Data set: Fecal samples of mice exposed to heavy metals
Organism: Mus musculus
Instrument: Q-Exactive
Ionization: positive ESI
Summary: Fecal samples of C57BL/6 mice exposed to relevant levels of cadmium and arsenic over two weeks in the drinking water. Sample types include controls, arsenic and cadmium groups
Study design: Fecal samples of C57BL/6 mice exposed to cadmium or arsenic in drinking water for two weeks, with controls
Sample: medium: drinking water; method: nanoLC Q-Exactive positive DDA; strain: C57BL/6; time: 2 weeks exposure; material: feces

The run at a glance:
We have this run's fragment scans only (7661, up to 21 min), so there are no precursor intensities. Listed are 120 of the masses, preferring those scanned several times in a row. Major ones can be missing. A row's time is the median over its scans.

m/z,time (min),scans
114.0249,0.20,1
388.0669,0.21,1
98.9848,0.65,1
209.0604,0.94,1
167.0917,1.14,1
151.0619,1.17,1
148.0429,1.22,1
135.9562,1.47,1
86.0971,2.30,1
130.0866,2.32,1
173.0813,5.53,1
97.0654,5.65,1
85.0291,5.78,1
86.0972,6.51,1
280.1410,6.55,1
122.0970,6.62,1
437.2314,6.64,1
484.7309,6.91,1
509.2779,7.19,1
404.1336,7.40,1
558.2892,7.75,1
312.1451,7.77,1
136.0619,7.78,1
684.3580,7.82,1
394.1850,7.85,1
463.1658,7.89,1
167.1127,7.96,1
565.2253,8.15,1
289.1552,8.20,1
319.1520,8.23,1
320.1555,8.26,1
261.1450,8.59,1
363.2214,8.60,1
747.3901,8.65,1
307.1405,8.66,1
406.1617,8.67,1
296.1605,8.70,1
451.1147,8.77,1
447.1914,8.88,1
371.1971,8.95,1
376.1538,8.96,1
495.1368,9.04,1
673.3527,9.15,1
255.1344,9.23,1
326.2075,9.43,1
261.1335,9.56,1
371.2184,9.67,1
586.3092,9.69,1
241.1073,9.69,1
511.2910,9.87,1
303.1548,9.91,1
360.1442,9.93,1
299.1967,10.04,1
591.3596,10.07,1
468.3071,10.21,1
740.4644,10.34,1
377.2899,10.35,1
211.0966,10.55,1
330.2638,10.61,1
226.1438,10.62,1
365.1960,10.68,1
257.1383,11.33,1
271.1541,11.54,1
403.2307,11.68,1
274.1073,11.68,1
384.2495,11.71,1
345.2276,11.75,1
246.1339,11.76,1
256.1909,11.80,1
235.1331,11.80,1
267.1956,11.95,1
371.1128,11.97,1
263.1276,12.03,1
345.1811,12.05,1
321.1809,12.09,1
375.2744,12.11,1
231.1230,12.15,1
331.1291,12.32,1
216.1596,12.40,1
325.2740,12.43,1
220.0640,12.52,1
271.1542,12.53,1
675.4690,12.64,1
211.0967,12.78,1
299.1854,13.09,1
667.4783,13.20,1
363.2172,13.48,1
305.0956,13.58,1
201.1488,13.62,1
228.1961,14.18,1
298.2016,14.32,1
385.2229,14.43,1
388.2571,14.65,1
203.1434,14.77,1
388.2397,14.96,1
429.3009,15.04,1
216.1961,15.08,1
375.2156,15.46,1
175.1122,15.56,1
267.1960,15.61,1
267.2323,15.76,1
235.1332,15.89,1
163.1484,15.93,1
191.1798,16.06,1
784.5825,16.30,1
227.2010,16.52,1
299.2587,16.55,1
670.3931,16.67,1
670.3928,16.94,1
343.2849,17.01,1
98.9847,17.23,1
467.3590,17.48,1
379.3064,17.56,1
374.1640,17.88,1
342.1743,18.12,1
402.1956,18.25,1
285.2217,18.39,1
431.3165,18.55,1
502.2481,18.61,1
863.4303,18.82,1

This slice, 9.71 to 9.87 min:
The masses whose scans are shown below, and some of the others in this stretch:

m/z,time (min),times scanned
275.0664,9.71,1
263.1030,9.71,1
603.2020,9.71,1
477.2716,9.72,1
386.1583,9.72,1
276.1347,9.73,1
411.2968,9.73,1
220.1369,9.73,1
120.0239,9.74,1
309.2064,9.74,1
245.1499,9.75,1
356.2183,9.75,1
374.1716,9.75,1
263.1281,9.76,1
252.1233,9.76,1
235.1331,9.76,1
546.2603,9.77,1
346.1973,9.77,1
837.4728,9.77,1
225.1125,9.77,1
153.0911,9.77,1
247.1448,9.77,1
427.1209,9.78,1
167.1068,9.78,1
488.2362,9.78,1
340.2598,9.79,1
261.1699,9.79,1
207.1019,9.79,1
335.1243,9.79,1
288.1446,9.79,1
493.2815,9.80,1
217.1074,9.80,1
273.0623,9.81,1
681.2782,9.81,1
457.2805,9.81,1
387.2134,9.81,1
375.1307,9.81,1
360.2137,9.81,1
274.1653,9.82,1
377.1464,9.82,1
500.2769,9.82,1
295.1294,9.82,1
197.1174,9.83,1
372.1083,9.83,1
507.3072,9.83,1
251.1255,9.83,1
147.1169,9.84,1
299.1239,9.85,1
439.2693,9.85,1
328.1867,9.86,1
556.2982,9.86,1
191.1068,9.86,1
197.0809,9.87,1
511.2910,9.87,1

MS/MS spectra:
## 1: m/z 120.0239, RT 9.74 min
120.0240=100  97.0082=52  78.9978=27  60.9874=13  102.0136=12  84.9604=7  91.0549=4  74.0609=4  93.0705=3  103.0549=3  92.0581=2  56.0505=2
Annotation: Mass differences fit H2O to 102.0136. No formula scored well. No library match.

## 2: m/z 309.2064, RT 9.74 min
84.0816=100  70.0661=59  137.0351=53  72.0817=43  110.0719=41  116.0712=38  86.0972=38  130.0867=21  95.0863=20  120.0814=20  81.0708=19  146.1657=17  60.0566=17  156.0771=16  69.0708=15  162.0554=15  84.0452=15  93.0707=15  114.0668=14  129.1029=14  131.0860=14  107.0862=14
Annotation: Small ions: 146.1657 C7H20N3+, 131.0860 C10H11+, 129.1029 C6H13N2O+, 120.0814 C8H10N+, 116.0712 C5H10NO2+, 107.0862 C8H11+, 95.0863 C7H11+, 93.0707 C7H9+, 86.0972 C5H12N+, 84.0816 C5H10N+, 84.0452 C4H6NO+, 81.0708 C6H9+, 72.0817 C4H10N+, 70.0661 C4H8N+, 69.0708 C5H9+. No formula scored well. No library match.

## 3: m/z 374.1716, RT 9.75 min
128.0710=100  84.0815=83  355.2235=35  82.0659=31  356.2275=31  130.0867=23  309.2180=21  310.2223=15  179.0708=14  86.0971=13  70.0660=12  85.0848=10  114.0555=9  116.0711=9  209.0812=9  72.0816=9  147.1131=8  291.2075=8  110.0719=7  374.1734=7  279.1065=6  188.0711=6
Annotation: Likely formula C19H23N3O5 ([M+H]+, ion C19H24N3O5+). (p = 0.94).
Annotated peaks: 70.0660: C4H8N+ | 72.0816: C4H10N+ | 82.0659: C5H8N+ | 84.0815: C5H10N+ | 86.0971: C5H12N+ | 110.0719: C5H8N3+ | 114.0555: C5H8NO2+ | 116.0711: C5H10NO2+ | 128.0710: C6H10NO2+ | 130.0867: C6H12NO2+ | 147.1131: C6H15N2O2+ | 179.0708: C10H11O3+ | 188.0711: C11H10NO2+ | 209.0812: C11H13O4+ | 374.1734: C19H24N3O5+ (precursor)

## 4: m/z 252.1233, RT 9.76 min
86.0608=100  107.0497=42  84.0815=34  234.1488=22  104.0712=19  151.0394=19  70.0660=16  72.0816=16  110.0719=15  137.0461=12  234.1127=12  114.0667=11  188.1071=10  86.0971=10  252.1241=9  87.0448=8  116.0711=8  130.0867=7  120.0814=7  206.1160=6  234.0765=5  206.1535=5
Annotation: Likely formula C13H17NO4 ([M+H]+, ion C13H18NO4+). (p = 0.92). Class: Carboxylic acids and derivatives.
Annotated peaks: 70.0660: C4H8N+ | 72.0816: C4H10N+ | 84.0815: C5H10N+ | 86.0608: C4H8NO+ | 86.0971: C5H12N+ | 87.0448: C4H7O2+ | 104.0712: C4H10NO2+ | 107.0497: C7H7O+ | 116.0711: C5H10NO2+ | 120.0814: C8H10N+ | 130.0867: C6H12NO2+ | 151.0394: C8H7O3+ | 188.1071: C12H14NO+ | 234.1127: C13H16NO3+ | 252.1241: C13H18NO4+ (precursor)
Possible structures for C13H17NO4 [M+H]+ (probability): O=C(O)CCCNC(=O)CCc1ccc(O)cc1 (in silico) 0.17 | not listed 0.83

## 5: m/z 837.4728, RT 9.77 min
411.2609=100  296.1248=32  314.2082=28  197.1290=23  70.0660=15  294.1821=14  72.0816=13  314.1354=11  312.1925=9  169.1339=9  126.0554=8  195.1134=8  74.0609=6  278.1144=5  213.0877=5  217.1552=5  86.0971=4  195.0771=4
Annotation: Best ion formula, uncertain: C39H65N8O12+. (p = 0.56).
Annotated peaks: 70.0660: C4H8N+ | 72.0816: C4H10N+ | 74.0609: C3H8NO+ | 86.0971: C5H12N+ | 126.0554: C6H8NO2+ | 169.1339: C9H17N2O+ | 195.0771: C9H11N2O3+ | 195.1134: C10H15N2O2+ | 197.1290: C10H17N2O2+ | 213.0877: C9H13N2O4+ | 217.1552: C10H21N2O3+ | 278.1144: C13H16N3O4+ | 294.1821: C15H24N3O3+ | 296.1248: C13H18N3O5+ | 312.1925: C15H26N3O4+ | 314.1354: C13H20N3O6+ | 314.2082: C15H28N3O4+

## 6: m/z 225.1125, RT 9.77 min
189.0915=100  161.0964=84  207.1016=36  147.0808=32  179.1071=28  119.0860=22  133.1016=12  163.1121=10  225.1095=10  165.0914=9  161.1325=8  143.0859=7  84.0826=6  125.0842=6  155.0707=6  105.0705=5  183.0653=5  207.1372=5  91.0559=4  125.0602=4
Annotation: Likely formula C12H16O4 ([M+H]+, ion C12H17O4+). (p = 0.74).
Annotated peaks: 105.0705: C8H9+ | 119.0860: C9H11+ | 125.0602: C7H9O2+ | 133.1016: C10H13+ | 143.0859: C11H11+ | 147.0808: C10H11O+ | 155.0707: C8H11O3+ | 161.0964: C11H13O+ | 163.1121: C11H15O+ | 165.0914: C10H13O2+ | 179.1071: C11H15O2+ | 183.0653: C9H11O4+ | 189.0915: C12H13O2+ | 207.1016: C12H15O3+

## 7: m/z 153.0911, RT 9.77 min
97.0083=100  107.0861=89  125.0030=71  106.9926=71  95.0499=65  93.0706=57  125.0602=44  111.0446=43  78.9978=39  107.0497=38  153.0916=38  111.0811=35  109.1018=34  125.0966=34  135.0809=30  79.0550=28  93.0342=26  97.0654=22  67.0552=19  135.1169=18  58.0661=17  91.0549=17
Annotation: The ion is C9H13O2+. (p = 0.99).
Annotated peaks: 67.0552: C5H7+ | 79.0550: C6H7+ | 91.0549: C7H7+ | 93.0342: C6H5O+ | 93.0706: C7H9+ | 95.0499: C6H7O+ | 97.0654: C6H9O+ | 107.0497: C7H7O+ | 107.0861: C8H11+ | 109.1018: C8H13+ | 111.0446: C6H7O2+ | 111.0811: C7H11O+ | 125.0602: C7H9O2+ | 125.0966: C8H13O+ | 135.0809: C9H11O+ | 153.0916: C9H13O2+ (precursor)

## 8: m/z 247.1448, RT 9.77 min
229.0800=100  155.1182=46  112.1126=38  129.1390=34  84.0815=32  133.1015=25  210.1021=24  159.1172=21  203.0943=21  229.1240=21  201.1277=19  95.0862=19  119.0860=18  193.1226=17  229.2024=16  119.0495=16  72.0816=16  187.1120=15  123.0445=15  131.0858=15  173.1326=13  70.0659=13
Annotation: Best ion formula, uncertain: C14H19N2O2+. Another ion of the same compound would help confirm this. (p = 0.55).
Annotated peaks: 70.0659: C4H8N+ | 72.0816: C4H10N+ | 84.0815: C5H10N+ | 95.0862: C7H11+ | 112.1126: C7H14N+ | 119.0495: C8H7O+ | 119.0860: C9H11+ | 123.0445: C7H7O2+ | 131.0858: C10H11+ | 133.1015: C10H13+ | 155.1182: C8H15N2O+ | 159.1172: C12H15+ | 173.1326: C13H17+ | 187.1120: C13H15O+ | 193.1226: C12H17O2+ | 203.0943: C12H13NO2+•

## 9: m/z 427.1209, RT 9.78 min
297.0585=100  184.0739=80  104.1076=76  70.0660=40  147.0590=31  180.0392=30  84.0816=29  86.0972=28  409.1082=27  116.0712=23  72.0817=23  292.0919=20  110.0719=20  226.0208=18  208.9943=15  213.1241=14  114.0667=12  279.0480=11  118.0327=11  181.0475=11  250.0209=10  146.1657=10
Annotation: Small ions: 146.1657 C7H20N3+, 116.0712 C5H10NO2+, 114.0667 C4H8N3O+, 104.1076 C5H14NO+, 86.0972 C5H12N+, 84.0816 C5H10N+, 72.0817 C4H10N+, 70.0660 C4H8N+. No formula scored well. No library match.

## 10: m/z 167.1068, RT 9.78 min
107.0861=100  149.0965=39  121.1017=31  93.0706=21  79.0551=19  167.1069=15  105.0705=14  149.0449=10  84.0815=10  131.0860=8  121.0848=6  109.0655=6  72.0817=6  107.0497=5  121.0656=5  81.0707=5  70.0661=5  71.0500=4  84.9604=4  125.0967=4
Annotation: Mass differences fit H2O to 149.0965, CH2O2 to 121.1017, C2H4O2 to 107.0861. Small ions: 121.1017 C9H13+, 121.0656 C8H9O+, 109.0655 C7H9O+, 107.0861 C8H11+, 107.0497 C7H7O+, 105.0705 C8H9+, 93.0706 C7H9+, 81.0707 C6H9+, 79.0551 C6H7+, 72.0817 C4H10N+. No formula scored well. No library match.

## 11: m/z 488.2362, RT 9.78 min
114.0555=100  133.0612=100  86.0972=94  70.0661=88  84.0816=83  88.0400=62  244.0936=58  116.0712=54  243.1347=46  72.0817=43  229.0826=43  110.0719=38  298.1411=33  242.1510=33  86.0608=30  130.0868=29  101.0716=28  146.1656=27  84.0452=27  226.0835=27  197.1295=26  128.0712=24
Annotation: Likely formula C20H33N5O9 ([M+H]+, ion C20H34N5O9+). (p = 0.84).
Annotated peaks: 70.0661: C4H8N+ | 72.0817: C4H10N+ | 84.0452: C4H6NO+ | 84.0816: C5H10N+ | 86.0608: C4H8NO+ | 86.0972: C5H12N+ | 88.0400: C3H6NO2+ | 101.0716: C4H9N2O+ | 110.0719: C5H8N3+ | 114.0555: C5H8NO2+ | 116.0712: C5H10NO2+ | 128.0712: C6H10NO2+ | 130.0868: C6H12NO2+ | 133.0612: C4H9N2O3+ | 146.1656: C7H20N3+ | 197.1295: C10H17N2O2+ | 226.0835: C9H12N3O4+ | 229.0826: C9H13N2O5+ | 242.1510: C11H20N3O3+ | 243.1347: C11H19N2O4+ | 244.0936: C9H14N3O5+ | 298.1411: C13H20N3O5+

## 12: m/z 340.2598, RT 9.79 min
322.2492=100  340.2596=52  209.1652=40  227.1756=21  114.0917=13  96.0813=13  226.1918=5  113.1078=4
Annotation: Likely O=C1CCCCCNC(=O)CCCCCNC(=O)CCCCCN1 (C18H33N3O3, [M+H]+). (p = 0.74).
Annotated peaks: 96.0813: C6H10N+ | 113.1078: C6H13N2+ | 114.0917: C6H12NO+ | 209.1652: C12H21N2O+ | 226.1918: C12H24N3O+ | 227.1756: C12H23N2O2+ | 322.2492: C18H32N3O2+ | 340.2596: C18H34N3O3+ (precursor)
Possible structures for C18H33N3O3 [M+H]+ (probability): O=C1CCCCCNC(=O)CCCCCNC(=O)CCCCCN1 0.74 | not listed 0.26

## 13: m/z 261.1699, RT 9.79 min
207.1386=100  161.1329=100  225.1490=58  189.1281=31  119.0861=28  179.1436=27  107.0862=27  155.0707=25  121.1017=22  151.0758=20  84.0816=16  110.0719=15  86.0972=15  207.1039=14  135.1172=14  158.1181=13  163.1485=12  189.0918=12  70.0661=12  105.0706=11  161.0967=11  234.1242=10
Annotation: Mass differences fit 2 H2O to 225.1490, 3 H2O to 207.1386. Small ions: 86.0972 C5H12N+, 84.0816 C5H10N+, 70.0661 C4H8N+. No formula scored well. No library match.

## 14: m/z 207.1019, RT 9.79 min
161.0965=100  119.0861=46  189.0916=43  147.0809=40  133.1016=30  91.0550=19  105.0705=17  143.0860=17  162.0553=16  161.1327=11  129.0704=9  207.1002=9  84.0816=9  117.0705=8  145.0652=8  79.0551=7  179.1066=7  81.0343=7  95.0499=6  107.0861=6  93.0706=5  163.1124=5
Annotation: Level 3: related to the [M+H]+ ion of 2-Methyl-3-methoxy-4-phenylbutyric acid, COC(Cc1ccccc1)C(C)C(=O)O, with -H2 (-2.0157 Da). So [M+H]+ of C12H14O3. The link is tentative.
Annotated peaks: 79.0551: C6H7+ | 91.0550: C7H7+ | 93.0706: C7H9+ | 105.0705: C8H9+ | 107.0861: C8H11+ | 117.0705: C9H9+ | 119.0861: C9H11+ | 129.0704: C10H9+ | 133.1016: C10H13+ | 143.0860: C11H11+ | 145.0652: C10H9O+ | 147.0809: C10H11O+ | 161.0965: C11H13O+ | 163.1124: C11H15O+ | 179.1066: C11H15O2+ | 189.0916: C12H13O2+ | 207.1002: C12H15O3+ (precursor)

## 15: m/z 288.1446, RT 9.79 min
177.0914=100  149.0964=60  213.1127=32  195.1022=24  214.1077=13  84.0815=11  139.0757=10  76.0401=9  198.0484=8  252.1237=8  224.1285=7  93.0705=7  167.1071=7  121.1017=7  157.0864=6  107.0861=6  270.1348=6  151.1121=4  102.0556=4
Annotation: Likely formula C13H21NO6 ([M+H]+, ion C13H22NO6+). (p = 0.94).
Annotated peaks: 76.0401: C2H6NO2+ | 84.0815: C5H10N+ | 93.0705: C7H9+ | 102.0556: C4H8NO2+ | 107.0861: C8H11+ | 121.1017: C9H13+ | 139.0757: C8H11O2+ | 149.0964: C10H13O+ | 151.1121: C10H15O+ | 157.0864: C8H13O3+ | 167.1071: C10H15O2+ | 177.0914: C11H13O2+ | 195.1022: C11H15O3+ | 213.1127: C11H17O4+ | 214.1077: C10H16NO4+ | 224.1285: C12H18NO3+ | 252.1237: C13H18NO4+ | 270.1348: C13H20NO5+

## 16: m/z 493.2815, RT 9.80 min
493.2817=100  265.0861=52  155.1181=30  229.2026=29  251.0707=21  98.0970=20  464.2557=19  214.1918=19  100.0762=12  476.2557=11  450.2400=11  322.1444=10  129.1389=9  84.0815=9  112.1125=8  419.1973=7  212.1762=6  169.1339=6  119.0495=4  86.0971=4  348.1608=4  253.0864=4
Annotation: Tentatively O=C1C2c3cc(ccc3OC2c2ccc(O)cc2)C2CC(O)=NCCCN1CCCCNCCCN2 or a related isomer (C28H36N4O4, [M+H]+). (p = 0.52). Class: 2-arylbenzofuran flavonoids.
Annotated peaks: 84.0815: C5H10N+ | 86.0971: C5H12N+ | 98.0970: C6H12N+ | 100.0762: C5H10NO+ | 112.1125: C7H14N+ | 119.0495: C8H7O+ | 129.1389: C7H17N2+ | 155.1181: C8H15N2O+ | 169.1339: C9H17N2O+ | 212.1762: C11H22N3O+ | 214.1918: C11H24N3O+ | 229.2026: C11H25N4O+ | 251.0707: C16H11O3+ | 253.0864: C16H13O3+ | 322.1444: C20H20NO3+ | 348.1608: C22H22NO3+ | 419.1973: C25H27N2O4+ | 450.2400: C26H32N3O4+ | 464.2557: C27H34N3O4+ | 476.2557: C28H34N3O4+ | 493.2817: C28H37N4O4+ (precursor)
Possible structures for C28H36N4O4 [M+H]+ (probability): O=C1C2c3cc(ccc3OC2c2ccc(O)cc2)C2CC(O)=NCCCN1CCCCNCCCN2 0.35 | O=C1CC2NCCCNCCCCN(CCCN1)C(=O)C=Cc1ccc(O)c(c1)Oc1ccc2cc1 0.12 | O=C1CC2NCCCNCCCCN(CCCN1)C(=O)C1c3c(cccc32)OC1c1ccc(O)cc1 0.11 | O=C1CC2NCCCCNCCCN(CCCN1)C(=O)C1c3cc2ccc3OC1c1ccc(O)cc1 0.06 | not listed 0.36

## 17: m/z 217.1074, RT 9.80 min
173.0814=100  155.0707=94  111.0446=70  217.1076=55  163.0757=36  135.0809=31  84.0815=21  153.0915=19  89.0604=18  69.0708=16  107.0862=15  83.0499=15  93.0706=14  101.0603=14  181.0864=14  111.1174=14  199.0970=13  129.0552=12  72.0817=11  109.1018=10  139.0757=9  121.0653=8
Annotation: Mass differences fit H2O to 199.0970, 2 H2O to 181.0864, 3 H2O to 163.0757, CH2O2 + H2O to 153.0915. Small ions: 129.0552 C6H9O3+, 111.1174 C8H15+, 111.0446 C6H7O2+, 109.1018 C8H13+, 107.0862 C8H11+, 101.0603 C5H9O2+, 93.0706 C7H9+, 89.0604 C4H9O2+, 84.0815 C5H10N+, 83.0499 C5H7O+, 72.0817 C4H10N+, 69.0708 C5H9+. No formula scored well. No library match.

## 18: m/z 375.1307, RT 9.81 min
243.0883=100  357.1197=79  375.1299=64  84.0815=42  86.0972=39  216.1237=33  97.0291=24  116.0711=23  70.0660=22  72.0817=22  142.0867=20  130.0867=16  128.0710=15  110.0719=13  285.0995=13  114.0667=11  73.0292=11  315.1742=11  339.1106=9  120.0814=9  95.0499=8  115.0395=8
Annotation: Likely formula C17H18N4O6 ([M+H]+, ion C17H19N4O6+). (p = 0.91).
Annotated peaks: 70.0660: C4H8N+ | 72.0817: C4H10N+ | 73.0292: C3H5O2+ | 84.0815: C5H10N+ | 86.0972: C5H12N+ | 95.0499: C6H7O+ | 97.0291: C5H5O2+ | 110.0719: C5H8N3+ | 114.0667: C4H8N3O+ | 115.0395: C5H7O3+ | 116.0711: C5H10NO2+ | 120.0814: C8H10N+ | 128.0710: C6H10NO2+ | 130.0867: C6H12NO2+ | 142.0867: C7H12NO2+ | 243.0883: C12H11N4O2+ | 285.0995: C14H13N4O3+ | 339.1106: C17H15N4O4+ | 357.1197: C17H17N4O5+ | 375.1299: C17H19N4O6+ (precursor)
Possible structures for C17H18N4O6 [M+H]+ (probability): Vitamin B2 aldehyde, Cc1cc2nc3c(=O)[nH]c(=O)nc-3n(CC(O)C(O)C(O)C=O)c2cc1C 0.21 | Cc1cc2nc3c(=O)[nH]c(=O)nc-3n(CC3OC(O)C(O)C3O)c2cc1C 0.14 | not listed 0.65

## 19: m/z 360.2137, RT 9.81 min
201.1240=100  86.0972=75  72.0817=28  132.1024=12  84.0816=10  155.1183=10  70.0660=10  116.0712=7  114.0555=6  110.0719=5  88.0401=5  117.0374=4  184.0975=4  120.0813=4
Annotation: Tentatively Asp-Ile-Ile, CCC(C)C(NC(=O)C(NC(=O)C(N)CC(=O)O)C(C)CC)C(=O)O or a related isomer (C16H29N3O6, [M+H]+). (p = 0.50).
Annotated peaks: 70.0660: C4H8N+ | 72.0817: C4H10N+ | 84.0816: C5H10N+ | 86.0972: C5H12N+ | 88.0401: C3H6NO2+ | 110.0719: C5H8N3+ | 114.0555: C5H8NO2+ | 116.0712: C5H10NO2+ | 120.0813: C8H10N+ | 132.1024: C6H14NO2+ | 155.1183: C8H15N2O+ | 184.0975: C9H14NO3+ | 201.1240: C9H17N2O3+

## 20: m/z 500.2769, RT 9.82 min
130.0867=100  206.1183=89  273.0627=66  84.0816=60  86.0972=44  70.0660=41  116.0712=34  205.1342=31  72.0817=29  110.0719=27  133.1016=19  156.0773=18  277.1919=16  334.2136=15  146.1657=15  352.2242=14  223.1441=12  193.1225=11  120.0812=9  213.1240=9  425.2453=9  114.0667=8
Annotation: Likely formula C27H37N3O6 ([M+H]+, ion C27H38N3O6+). (p = 0.75).
Annotated peaks: 70.0660: C4H8N+ | 72.0817: C4H10N+ | 84.0816: C5H10N+ | 86.0972: C5H12N+ | 110.0719: C5H8N3+ | 114.0667: C4H8N3O+ | 116.0712: C5H10NO2+ | 120.0812: C8H10N+ | 130.0867: C6H12NO2+ | 133.1016: C10H13+ | 146.1657: C7H20N3+ | 156.0773: C6H10N3O2+ | 193.1225: C12H17O2+ | 205.1342: C12H17N2O+ | 206.1183: C12H16NO2+ | 213.1240: C10H17N2O3+ | 223.1441: C12H19N2O2+ | 277.1919: C16H25N2O2+ | 334.2136: C18H28N3O3+ | 352.2242: C18H30N3O4+ | 425.2453: C25H33N2O4+
Possible structures for C27H37N3O6 [M+H]+ (probability): O=C(CO)NCCCCN(CCCNC(=O)CCc1ccc(O)cc1)C(=O)CCc1ccc(O)cc1 (in silico) 0.15 | not listed 0.85

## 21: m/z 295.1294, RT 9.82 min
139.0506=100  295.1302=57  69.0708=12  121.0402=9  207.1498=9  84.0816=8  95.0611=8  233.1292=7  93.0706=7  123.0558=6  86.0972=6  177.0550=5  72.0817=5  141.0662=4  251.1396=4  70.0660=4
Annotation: The ion is C14H19N2O5+. (p = 0.95).
Annotated peaks: 69.0708: C5H9+ | 70.0660: C4H8N+ | 72.0817: C4H10N+ | 84.0816: C5H10N+ | 86.0972: C5H12N+ | 93.0706: C7H9+ | 95.0611: C5H7N2+ | 121.0402: C6H5N2O+ | 123.0558: C6H7N2O+ | 139.0506: C6H7N2O2+ | 141.0662: C6H9N2O2+ | 177.0550: C10H9O3+ | 207.1498: C12H19N2O+ | 233.1292: C13H17N2O2+ | 251.1396: C13H19N2O3+ | 295.1302: C14H19N2O5+ (precursor)

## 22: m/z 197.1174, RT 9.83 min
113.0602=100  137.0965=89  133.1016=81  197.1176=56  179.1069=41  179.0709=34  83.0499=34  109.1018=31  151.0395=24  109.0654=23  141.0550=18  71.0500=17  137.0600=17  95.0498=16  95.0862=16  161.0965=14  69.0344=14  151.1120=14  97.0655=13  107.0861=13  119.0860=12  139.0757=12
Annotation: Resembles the [M+H-H2O]+ spectrum of 3-hydroxy-4-decenoic acid (CCCCCC=CC(O)CC(=O)O, m/z 169.1223); the precursor differs by +CO. That gives C11H17O3+. The formula is firmer than the structure.
Annotated peaks: 69.0344: C4H5O+ | 71.0500: C4H7O+ | 83.0499: C5H7O+ | 95.0498: C6H7O+ | 95.0862: C7H11+ | 97.0655: C6H9O+ | 107.0861: C8H11+ | 109.0654: C7H9O+ | 109.1018: C8H13+ | 113.0602: C6H9O2+ | 133.1016: C10H13+ | 137.0600: C8H9O2+ | 137.0965: C9H13O+ | 139.0757: C8H11O2+ | 141.0550: C7H9O3+ | 151.1120: C10H15O+ | 161.0965: C11H13O+ | 179.1069: C11H15O2+ | 197.1176: C11H17O3+ (precursor)

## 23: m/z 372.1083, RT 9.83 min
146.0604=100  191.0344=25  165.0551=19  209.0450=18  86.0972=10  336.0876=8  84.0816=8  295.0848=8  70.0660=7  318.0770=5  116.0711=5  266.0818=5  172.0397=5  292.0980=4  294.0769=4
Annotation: Likely formula C19H17NO7 ([M+H]+, ion C19H18NO7+). (p = 0.80).
Annotated peaks: 70.0660: C4H8N+ | 84.0816: C5H10N+ | 116.0711: C5H10NO2+ | 146.0604: C9H8NO+ | 165.0551: C9H9O3+ | 172.0397: C10H6NO2+ | 191.0344: C10H7O4+ | 209.0450: C10H9O5+ | 266.0818: C16H12NO3+ | 292.0980: C18H14NO3+ | 294.0769: C17H12NO4+ | 318.0770: C19H12NO4+ | 336.0876: C19H14NO5+

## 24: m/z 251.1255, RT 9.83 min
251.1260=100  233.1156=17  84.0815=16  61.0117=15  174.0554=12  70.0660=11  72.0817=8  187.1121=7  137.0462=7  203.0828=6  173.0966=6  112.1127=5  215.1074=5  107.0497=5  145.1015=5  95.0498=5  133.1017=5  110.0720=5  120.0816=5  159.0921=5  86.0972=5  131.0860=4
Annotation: Mass differences fit H2O to 233.1156. Small ions: 159.0921 C10H11N2+, 112.1127 C7H14N+, 95.0498 C6H7O+, 86.0972 C5H12N+, 84.0815 C5H10N+, 72.0817 C4H10N+, 70.0660 C4H8N+. No formula scored well. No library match.

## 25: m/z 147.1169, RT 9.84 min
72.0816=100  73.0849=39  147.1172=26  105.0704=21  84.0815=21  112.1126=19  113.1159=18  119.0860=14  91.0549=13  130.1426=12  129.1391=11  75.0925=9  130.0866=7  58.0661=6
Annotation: Mass differences fit C2H4 to 119.0860, C3H6 to 105.0704, C4H8 to 91.0549. Small ions: 119.0860 C9H11+, 105.0704 C8H9+, 91.0549 C7H7+. No formula scored well. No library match.

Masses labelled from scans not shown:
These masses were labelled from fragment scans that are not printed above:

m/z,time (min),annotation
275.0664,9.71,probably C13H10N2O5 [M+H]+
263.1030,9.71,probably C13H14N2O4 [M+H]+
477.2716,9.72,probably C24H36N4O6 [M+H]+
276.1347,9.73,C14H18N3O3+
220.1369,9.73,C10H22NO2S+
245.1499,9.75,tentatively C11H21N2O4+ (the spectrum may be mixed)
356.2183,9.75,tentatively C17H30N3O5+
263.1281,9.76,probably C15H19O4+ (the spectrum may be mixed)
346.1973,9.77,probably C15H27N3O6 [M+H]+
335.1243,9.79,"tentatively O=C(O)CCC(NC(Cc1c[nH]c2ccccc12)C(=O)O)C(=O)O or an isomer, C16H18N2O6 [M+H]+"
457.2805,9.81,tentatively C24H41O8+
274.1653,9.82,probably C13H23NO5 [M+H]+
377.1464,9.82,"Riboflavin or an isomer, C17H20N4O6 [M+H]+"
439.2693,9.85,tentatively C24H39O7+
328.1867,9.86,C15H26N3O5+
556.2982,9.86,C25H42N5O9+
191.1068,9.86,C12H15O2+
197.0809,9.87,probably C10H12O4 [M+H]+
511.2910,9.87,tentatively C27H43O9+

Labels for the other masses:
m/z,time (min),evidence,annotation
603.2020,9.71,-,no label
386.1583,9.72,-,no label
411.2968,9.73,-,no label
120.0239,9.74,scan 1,no label
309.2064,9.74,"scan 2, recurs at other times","no label (perhaps background, or a peak's tail)"
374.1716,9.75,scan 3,probably C19H23N3O5 [M+H]+
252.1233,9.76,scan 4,probably C13H17NO4 [M+H]+
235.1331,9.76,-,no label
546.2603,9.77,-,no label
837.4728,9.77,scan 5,tentatively C39H65N8O12+
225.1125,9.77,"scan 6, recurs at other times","probably C12H16O4 [M+H]+ (perhaps background, or a peak's tail)"
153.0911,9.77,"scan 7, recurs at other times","C9H13O2+ (perhaps background, or a peak's tail)"
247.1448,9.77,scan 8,tentatively C14H19N2O2+
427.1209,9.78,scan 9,no label
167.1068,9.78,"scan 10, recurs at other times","no label (perhaps background, or a peak's tail)"
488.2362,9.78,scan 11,probably C20H33N5O9 [M+H]+
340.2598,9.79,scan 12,"likely O=C1CCCCCNC(=O)CCCCCNC(=O)CCCCCN1, C18H33N3O3 [M+H]+, usually a lab contaminant"
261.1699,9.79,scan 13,no label
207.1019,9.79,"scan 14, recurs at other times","probably C12H14O3 [M+H]+ (perhaps background, or a peak's tail)"
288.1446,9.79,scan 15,probably C13H21NO6 [M+H]+
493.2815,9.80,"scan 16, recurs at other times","tentatively O=C1C2c3cc(ccc3OC2c2ccc(O)cc2)C2CC(O)=NCCCN1CCCCNCCCN2 or an isomer, C28H36N4O4 [M+H]+ (perhaps background, or a peak's tail)"
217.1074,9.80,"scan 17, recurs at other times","no label (perhaps background, or a peak's tail)"
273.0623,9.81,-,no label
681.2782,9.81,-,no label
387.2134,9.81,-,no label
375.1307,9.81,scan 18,probably C17H18N4O6 [M+H]+
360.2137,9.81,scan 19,"tentatively Asp-Ile-Ile or an isomer, C16H29N3O6 [M+H]+"
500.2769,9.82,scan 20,probably C27H37N3O6 [M+H]+
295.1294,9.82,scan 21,C14H19N2O5+
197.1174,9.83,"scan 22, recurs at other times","C11H17O3+ (perhaps background, or a peak's tail)"
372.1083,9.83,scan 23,probably C19H17NO7 [M+H]+
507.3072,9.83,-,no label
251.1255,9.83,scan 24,no label
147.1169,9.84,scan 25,no label
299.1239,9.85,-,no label